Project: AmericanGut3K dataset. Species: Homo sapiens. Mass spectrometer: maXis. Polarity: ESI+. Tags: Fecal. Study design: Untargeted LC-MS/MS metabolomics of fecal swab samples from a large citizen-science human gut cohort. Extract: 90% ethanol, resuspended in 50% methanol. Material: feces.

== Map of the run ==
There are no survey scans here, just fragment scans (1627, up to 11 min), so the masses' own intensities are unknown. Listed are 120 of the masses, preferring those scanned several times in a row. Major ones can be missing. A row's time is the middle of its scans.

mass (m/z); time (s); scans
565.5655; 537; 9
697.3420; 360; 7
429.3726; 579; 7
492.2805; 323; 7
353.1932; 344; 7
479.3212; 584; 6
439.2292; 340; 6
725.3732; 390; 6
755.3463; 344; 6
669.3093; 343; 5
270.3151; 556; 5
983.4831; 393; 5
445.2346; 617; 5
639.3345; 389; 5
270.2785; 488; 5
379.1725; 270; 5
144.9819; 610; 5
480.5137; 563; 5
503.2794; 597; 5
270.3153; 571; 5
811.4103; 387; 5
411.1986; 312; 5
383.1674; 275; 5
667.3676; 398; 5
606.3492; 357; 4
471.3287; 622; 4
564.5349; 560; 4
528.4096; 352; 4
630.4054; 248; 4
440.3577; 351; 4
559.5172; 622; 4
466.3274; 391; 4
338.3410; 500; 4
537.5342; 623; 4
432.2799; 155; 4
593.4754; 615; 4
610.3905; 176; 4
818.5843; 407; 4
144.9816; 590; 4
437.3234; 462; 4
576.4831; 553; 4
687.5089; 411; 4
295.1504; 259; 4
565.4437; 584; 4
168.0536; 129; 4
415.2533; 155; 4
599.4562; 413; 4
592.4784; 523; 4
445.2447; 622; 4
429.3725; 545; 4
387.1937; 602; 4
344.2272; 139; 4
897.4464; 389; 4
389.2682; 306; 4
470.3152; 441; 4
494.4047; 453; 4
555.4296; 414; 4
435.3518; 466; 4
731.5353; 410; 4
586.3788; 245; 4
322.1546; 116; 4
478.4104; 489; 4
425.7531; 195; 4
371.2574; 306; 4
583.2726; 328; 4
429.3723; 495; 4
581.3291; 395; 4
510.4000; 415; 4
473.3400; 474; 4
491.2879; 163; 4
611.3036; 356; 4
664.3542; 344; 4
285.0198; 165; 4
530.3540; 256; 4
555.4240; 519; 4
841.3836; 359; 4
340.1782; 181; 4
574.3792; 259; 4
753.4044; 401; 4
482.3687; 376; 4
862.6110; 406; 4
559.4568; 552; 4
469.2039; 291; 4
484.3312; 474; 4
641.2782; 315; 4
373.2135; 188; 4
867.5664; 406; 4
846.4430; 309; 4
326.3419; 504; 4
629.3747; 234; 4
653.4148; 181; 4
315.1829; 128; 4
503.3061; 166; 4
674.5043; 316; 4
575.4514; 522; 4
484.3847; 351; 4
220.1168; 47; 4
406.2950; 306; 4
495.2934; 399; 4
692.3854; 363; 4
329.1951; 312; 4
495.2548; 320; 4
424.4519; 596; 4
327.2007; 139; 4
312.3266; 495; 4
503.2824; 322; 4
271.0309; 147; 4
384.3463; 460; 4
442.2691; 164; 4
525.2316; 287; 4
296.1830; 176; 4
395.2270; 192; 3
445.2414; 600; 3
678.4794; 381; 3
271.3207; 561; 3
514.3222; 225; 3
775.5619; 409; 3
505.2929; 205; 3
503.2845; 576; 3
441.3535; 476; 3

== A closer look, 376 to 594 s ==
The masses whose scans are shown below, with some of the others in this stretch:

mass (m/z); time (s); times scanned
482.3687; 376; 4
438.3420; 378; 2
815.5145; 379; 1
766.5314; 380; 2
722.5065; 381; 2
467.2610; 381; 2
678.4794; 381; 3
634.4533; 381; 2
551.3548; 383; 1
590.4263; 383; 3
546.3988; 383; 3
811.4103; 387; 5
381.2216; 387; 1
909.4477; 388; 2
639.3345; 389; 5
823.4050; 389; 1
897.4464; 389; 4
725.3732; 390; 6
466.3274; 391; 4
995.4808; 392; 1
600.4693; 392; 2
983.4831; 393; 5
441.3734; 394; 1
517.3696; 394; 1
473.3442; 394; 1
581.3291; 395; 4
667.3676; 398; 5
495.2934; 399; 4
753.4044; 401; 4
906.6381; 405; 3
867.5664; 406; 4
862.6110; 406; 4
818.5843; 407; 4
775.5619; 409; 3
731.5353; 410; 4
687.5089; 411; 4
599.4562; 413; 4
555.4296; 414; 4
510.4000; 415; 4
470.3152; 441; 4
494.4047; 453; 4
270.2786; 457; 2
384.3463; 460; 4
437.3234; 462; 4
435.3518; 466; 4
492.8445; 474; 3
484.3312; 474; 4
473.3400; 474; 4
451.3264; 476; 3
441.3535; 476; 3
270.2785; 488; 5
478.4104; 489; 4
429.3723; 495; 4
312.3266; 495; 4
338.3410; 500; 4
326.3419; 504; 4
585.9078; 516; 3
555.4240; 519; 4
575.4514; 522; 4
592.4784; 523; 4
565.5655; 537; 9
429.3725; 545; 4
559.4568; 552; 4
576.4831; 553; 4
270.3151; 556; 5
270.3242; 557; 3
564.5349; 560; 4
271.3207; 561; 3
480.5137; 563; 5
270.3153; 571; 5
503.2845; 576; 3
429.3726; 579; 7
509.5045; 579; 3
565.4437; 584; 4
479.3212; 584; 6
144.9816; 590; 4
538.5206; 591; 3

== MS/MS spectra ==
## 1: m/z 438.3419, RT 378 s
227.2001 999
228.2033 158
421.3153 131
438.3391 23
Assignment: [M+NH4]+ of C22H44O7; probably CCCCCCCCCCCC(=O)OCCOCCOCCOCCOCCO or a near isomer. Likely class: Fatty Acyls.
Peaks: 227.2001 = C14H27O2+; 421.3153 = C22H45O7+; 438.3391 = C22H48NO7+ precursor

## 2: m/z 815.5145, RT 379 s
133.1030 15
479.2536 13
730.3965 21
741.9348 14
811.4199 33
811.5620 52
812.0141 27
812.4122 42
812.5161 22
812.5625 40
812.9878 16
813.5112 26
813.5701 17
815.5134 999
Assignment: Tentative composition C41H76NaO14+. Another ion of the same compound would help confirm this.

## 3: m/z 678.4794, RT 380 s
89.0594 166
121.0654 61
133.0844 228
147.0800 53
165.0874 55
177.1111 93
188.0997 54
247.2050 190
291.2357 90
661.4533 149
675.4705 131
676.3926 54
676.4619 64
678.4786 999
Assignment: Ion formula C35H68NO11+; adduct and structure open. A better scan would help confirm this.

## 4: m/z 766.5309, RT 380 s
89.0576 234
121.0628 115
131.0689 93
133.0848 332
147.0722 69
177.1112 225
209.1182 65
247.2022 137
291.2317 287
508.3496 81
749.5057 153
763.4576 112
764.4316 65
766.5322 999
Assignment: Tentative composition C39H76NO13+. A better scan would help confirm this.
Peaks: 133.0848 = C6H13O3+; 209.1182 = C15H15N+•; 291.2317 = C19H31O2+; 508.3496 = C25H50NO9+; 749.5057 = C39H73O13+; 766.5322 = C39H76NO13+ precursor

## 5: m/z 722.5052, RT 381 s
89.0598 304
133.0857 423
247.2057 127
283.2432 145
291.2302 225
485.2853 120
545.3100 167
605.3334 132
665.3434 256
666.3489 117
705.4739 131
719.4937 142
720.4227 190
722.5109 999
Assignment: By mass alone: 89.0598 C4H9O2+. Often a marker: 89.0598 (polyethylene glycol unit); isomers are possible.

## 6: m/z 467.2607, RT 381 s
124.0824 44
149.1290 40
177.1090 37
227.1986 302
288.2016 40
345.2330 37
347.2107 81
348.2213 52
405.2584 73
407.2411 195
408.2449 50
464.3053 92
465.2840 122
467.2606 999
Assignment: Tentative composition C23H40NaO8+. A better scan would help confirm this.

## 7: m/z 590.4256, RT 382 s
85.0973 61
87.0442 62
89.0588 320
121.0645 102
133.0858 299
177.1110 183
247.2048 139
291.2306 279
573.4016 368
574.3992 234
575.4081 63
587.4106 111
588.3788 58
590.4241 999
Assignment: Likely formula C31H56O9 ([M+NH4]+, ion C31H60NO9+).
Candidates for C31H56O9 [M+NH4]+, with the chance of each: CCCCCCC(C)(C)c1ccc(OCCOCCOCCOCCOCCOCCOCCOCCO)cc1: 0.19; CCCCCCCCCc1ccc(OCCOCCOCCOCCOCCOCCOCCOCCO)cc1: 0.18; something else: 0.63
Peaks: 87.0442 = C4H7O2+; 121.0645 = C8H9O+; 247.2048 = C17H27O+; 291.2306 = C19H31O2+; 573.4016 = C31H57O9+; 590.4241 = C31H60NO9+ precursor

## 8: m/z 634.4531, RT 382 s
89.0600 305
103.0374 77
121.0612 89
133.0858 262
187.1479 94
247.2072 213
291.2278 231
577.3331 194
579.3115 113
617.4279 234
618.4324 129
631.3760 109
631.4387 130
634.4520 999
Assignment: Ion formula C33H64NO10+; adduct and structure open.

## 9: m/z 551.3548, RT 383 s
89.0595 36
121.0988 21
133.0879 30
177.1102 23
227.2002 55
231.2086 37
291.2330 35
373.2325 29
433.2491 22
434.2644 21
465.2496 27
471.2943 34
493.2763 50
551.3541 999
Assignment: Likely formula C29H52O8 ([M+Na]+, ion C29H52NaO8+). Another ion of the same compound would help confirm this.
Peaks: 227.2002 = C14H27O2+; 291.2330 = C19H31O2+; 373.2325 = C21H34NaO4+; 434.2644 = C23H39NaO6+•; 493.2763 = C25H42NaO8+; 551.3541 = C29H52NaO8+ precursor

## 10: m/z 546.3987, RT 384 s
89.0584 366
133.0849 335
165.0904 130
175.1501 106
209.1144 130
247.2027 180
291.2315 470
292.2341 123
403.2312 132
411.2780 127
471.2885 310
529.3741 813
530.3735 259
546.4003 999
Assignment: Elutes with scan 9, and together they fit one molecule, C29H52O8, as [M+Na]+ there and [M+NH4]+ here. That would make the ion C29H56NO8+.
Candidates for C29H52O8 [M+NH4]+, with the chance of each: CCCCCCCCCc1ccc(OCCOCCOCCOCCOCCOCCOCCO)cc1: 0.37; CC(C)CCCCCCc1ccc(OCCOCCOCCOCCOCCOCCOCCO)cc1: 0.07; CCCCCCCCCc1ccccc1OCCOCCOCCOCCOCCOCCOCCO: 0.04; something else: 0.52
Peaks: 165.0904 = C10H13O2+; 291.2315 = C19H31O2+; 403.2312 = C20H35O8+; 529.3741 = C29H53O8+; 546.4003 = C29H56NO8+ precursor

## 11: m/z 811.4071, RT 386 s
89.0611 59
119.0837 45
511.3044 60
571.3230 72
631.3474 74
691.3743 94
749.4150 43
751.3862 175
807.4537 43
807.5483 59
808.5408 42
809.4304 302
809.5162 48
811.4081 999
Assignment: Tentative composition C41H63O16+. A better scan would help confirm this.

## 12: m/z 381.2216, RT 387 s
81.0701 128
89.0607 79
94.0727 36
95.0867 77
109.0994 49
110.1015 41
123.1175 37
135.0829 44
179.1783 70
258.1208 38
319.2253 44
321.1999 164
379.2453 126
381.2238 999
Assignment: Losses from the precursor: C2H4O2 to 321.1999. By mass alone: 123.1175 C9H15+, 81.0701 C6H9+.

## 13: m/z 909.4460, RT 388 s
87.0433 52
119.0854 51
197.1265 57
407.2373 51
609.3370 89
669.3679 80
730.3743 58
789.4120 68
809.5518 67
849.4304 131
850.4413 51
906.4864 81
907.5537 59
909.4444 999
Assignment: Tentative composition C44H70NaO18+. A better scan would help confirm this.
Peaks: 87.0433 = C4H7O2+; 119.0854 = C9H11+; 609.3370 = C34H50NaO8+; 849.4304 = C44H65O16+; 909.4444 = C44H70NaO18+ precursor

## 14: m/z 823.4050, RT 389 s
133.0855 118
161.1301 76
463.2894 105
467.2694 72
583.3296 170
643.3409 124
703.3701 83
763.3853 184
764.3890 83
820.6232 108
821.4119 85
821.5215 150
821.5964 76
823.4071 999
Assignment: Tentative composition C40H64NaO16+. A better scan would help confirm this.
Peaks: 133.0855 = C6H13O3+; 643.3409 = C34H52NaO10+; 703.3701 = C38H55O12+; 763.3853 = C38H60NaO14+; 823.4071 = C40H64NaO16+ precursor

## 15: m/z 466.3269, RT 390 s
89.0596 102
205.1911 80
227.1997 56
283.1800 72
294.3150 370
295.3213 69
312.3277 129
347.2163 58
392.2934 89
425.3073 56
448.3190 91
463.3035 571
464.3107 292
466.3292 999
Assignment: Ion formula C23H49NO6P+; adduct and structure open. A better scan would help confirm this.

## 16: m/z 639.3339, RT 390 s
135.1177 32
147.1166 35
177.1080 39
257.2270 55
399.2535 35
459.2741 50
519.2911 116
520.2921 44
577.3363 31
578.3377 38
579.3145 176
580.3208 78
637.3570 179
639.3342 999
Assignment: Tentative composition C31H52NaO12+. A better scan would help confirm this.
Peaks: 147.1166 = C11H15+; 257.2270 = C19H29+; 577.3363 = C30H50NaO9+; 578.3377 = C30H51NaO9+•; 639.3342 = C31H52NaO12+ precursor

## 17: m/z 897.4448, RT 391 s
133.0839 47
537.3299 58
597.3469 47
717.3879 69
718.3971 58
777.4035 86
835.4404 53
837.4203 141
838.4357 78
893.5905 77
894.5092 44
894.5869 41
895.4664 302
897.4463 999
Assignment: Tentative composition C43H70NaO18+. A better scan would help confirm this.

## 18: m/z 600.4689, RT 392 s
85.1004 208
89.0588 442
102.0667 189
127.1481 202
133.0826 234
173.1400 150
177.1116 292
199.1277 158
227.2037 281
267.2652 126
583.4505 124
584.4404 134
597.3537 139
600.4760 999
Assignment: By mass alone: 127.1481 C9H19+, 89.0588 C4H9O2+, 85.1004 C6H13+. Often a marker: 89.0588 (polyethylene glycol unit); isomers are possible.

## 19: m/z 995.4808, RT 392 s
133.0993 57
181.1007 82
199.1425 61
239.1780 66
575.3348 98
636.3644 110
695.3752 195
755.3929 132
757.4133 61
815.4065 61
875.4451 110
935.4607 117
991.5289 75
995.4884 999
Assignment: Losses from the precursor: C2H4O2 to 935.4607.

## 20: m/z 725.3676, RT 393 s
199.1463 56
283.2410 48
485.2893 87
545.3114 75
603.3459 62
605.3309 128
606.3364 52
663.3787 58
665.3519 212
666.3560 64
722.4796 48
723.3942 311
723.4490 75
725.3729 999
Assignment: Tentative composition C35H58NaO14+. A better scan would help confirm this.
Peaks: 283.2410 = C21H31+; 485.2893 = C27H42NaO6+; 603.3459 = C32H52NaO9+; 725.3729 = C35H58NaO14+ precursor

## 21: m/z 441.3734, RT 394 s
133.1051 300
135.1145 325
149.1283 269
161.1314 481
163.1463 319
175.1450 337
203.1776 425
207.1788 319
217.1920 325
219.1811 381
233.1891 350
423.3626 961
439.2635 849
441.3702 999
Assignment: Ion formula C30H49O2+; adduct and structure open. Much of the strong signal is not assigned to this ion.

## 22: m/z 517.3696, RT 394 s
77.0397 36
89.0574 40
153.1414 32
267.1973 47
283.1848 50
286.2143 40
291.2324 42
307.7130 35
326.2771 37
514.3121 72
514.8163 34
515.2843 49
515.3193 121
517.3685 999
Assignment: Tentative composition C28H53O8+. A better scan would help confirm this.

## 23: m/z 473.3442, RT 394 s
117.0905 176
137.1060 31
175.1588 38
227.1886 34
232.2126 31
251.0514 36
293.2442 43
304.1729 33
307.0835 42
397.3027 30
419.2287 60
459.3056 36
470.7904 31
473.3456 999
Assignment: Tentative composition C24H50NaO7+. Another ion of the same compound would help confirm this.

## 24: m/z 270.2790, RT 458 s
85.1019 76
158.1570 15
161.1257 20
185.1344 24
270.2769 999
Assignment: Ion formula C17H36NO+; adduct and structure open.
Peaks: 85.1019 = C6H13+; 270.2769 = C17H36NO+ precursor

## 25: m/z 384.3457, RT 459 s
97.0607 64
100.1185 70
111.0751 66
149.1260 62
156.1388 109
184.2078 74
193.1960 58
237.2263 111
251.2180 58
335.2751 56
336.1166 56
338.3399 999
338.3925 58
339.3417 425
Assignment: Ion formula C23H46NO3+; adduct and structure open.
Peaks: 156.1388 = C9H18NO+; 338.3399 = C22H44NO+

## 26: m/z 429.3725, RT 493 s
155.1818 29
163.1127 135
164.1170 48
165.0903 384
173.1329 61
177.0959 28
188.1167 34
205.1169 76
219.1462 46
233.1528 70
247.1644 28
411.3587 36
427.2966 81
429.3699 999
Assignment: Ion formula C29H49O2+; adduct and structure open.
Peaks: 165.0903 = C10H13O2+; 173.1329 = C13H17+; 233.1528 = C15H21O2+; 411.3587 = C29H47O+

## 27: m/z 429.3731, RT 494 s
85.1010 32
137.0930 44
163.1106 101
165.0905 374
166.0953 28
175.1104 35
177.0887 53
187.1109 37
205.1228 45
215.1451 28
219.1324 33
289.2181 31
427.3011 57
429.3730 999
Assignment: Ion formula C29H49O2+; adduct and structure open.
Peaks: 85.1010 = C6H13+; 163.1106 = C11H15O+; 165.0905 = C10H13O2+; 175.1104 = C12H15O+; 187.1109 = C13H15O+; 205.1228 = C13H17O2+; 429.3730 = C29H49O2+ precursor

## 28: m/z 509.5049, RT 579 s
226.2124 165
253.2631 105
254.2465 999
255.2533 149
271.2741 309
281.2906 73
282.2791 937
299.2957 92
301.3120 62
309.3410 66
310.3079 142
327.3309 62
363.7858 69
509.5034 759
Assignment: Likely formula C32H64N2O2 ([M+H]+, ion C32H65N2O2+).
Candidates for C32H64N2O2 [M+H]+, with the chance of each: N-[2-(tetradecanoylamino)ethyl]hexadecanamide, CCCCCCCCCCCCCCCC(=O)NCCNC(=O)CCCCCCCCCCCCC: 0.50; something else: 0.50
Peaks: 253.2631 = C16H33N2+; 254.2465 = C16H32NO+; 271.2741 = C16H35N2O+; 282.2791 = C18H36NO+; 299.2957 = C19H39O2+; 310.3079 = C20H40NO+; 509.5034 = C32H65N2O2+ precursor

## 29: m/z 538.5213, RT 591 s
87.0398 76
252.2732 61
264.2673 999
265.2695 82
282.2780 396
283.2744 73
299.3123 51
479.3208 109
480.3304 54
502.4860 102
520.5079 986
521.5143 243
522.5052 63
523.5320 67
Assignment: ceramide; Cer 18:1;O2/16:0; C34H67NO3; [M+H]+.
Peaks: 264.2673 = C18H34N+; 282.2780 = C18H36NO+; 520.5079 = C34H66NO2+

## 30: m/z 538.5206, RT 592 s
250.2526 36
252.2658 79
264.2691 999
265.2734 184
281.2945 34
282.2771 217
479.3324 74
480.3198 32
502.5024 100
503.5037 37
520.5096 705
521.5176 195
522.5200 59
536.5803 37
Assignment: [M+H]+ of Cer 18:1;O2/16:0, C34H67NO3 (rule-based lipid annotation).
Peaks: 264.2691 = C18H34N+; 282.2771 = C18H36NO+; 520.5096 = C34H66NO2+

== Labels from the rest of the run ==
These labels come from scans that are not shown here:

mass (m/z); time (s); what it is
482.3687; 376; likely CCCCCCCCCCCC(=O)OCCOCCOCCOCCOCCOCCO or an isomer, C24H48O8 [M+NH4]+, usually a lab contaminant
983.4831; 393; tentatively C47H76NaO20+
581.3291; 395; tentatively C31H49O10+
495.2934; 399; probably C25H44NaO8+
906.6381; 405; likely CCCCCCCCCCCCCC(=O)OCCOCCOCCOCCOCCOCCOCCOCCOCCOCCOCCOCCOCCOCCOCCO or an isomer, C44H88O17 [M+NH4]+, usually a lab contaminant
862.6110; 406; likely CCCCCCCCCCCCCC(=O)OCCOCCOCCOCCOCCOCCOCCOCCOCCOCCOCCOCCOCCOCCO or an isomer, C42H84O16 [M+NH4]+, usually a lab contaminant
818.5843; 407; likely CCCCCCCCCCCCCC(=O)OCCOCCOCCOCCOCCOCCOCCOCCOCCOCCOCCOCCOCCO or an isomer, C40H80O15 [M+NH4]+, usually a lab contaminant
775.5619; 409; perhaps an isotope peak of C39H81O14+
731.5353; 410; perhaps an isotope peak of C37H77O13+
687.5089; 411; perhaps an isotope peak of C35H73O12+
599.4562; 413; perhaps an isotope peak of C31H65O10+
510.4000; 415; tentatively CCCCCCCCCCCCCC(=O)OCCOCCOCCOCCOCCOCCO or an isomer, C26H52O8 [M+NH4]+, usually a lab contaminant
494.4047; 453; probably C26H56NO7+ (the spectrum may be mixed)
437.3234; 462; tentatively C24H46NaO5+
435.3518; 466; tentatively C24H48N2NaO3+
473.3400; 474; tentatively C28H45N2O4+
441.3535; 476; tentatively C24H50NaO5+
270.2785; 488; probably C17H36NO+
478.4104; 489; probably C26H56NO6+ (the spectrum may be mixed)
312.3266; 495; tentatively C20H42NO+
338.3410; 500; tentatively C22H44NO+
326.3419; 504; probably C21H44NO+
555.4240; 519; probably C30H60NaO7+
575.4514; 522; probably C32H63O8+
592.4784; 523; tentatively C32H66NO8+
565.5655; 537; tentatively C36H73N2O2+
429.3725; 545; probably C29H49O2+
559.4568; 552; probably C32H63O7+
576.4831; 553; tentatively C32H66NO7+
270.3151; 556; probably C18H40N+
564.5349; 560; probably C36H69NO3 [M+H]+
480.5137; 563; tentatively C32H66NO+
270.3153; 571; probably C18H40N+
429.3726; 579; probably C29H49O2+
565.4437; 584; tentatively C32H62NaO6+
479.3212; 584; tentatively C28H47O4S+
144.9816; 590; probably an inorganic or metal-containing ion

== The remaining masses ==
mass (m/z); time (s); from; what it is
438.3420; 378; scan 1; likely CCCCCCCCCCCC(=O)OCCOCCOCCOCCOCCO or an isomer, C22H44O7 [M+NH4]+, usually a lab contaminant
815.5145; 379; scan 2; tentatively C41H76NaO14+
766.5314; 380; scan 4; tentatively C39H76NO13+, in a PEG-type series, so probably a contaminant
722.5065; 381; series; probably an ethoxylated polymer, one of a series with steps of C2H4O
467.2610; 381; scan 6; tentatively C23H40NaO8+
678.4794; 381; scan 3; probably C35H68NO11+, in a PEG-type series, so probably a contaminant
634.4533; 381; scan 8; probably C33H64NO10+, in a PEG-type series, so probably a contaminant
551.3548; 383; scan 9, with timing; probably [M+Na]+ of the molecule that gives 546.3988 (C29H52O8), in a PEG-type series, so probably a contaminant
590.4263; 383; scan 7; probably C31H56O9 [M+NH4]+, in a PEG-type series, so probably a contaminant
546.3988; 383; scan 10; probably C29H52O8 [M+NH4]+, in a PEG-type series, so probably a contaminant
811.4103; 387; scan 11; tentatively C41H63O16+
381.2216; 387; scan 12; unknown
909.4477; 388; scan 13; tentatively C44H70NaO18+
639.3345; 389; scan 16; tentatively C31H52NaO12+
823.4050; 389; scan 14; tentatively C40H64NaO16+
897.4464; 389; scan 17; tentatively C43H70NaO18+
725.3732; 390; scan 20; tentatively C35H58NaO14+
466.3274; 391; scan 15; probably C23H49NO6P+
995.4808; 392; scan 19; unknown
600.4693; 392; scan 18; unknown
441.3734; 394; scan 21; probably C30H49O2+ (the spectrum may be mixed)
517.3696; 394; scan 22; tentatively C28H53O8+
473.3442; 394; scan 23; tentatively C24H50NaO7+
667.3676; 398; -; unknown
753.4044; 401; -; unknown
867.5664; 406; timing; probably [M+Na]+ of the molecule that gives 862.6110 (C42H84O16), usually a lab contaminant
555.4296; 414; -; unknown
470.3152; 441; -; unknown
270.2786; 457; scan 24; C17H36NO+
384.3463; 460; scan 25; C23H46NO3+
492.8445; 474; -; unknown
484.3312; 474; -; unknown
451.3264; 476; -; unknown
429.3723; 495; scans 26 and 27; C29H49O2+
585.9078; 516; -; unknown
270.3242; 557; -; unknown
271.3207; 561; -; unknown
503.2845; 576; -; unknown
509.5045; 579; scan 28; probably C32H64N2O2 [M+H]+
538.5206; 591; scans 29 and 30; Cer 18:1;O2/16:0, C34H67NO3 [M+H]+

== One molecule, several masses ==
- At 383 s, 2 masses probably come from one molecule, C29H52O8, in a PEG-type series, so probably a contaminant: 546.3988 [M+NH4]+ and 551.3548 [M+Na]+.
- At 406 s, 2 masses probably come from one molecule, likely CCCCCCCCCCCCCC(=O)OCCOCCOCCOCCOCCOCCOCCOCCOCCOCCOCCOCCOCCOCCO or an isomer (C42H84O16), usually a lab contaminant: 862.6110 [M+NH4]+ and 867.5664 [M+Na]+.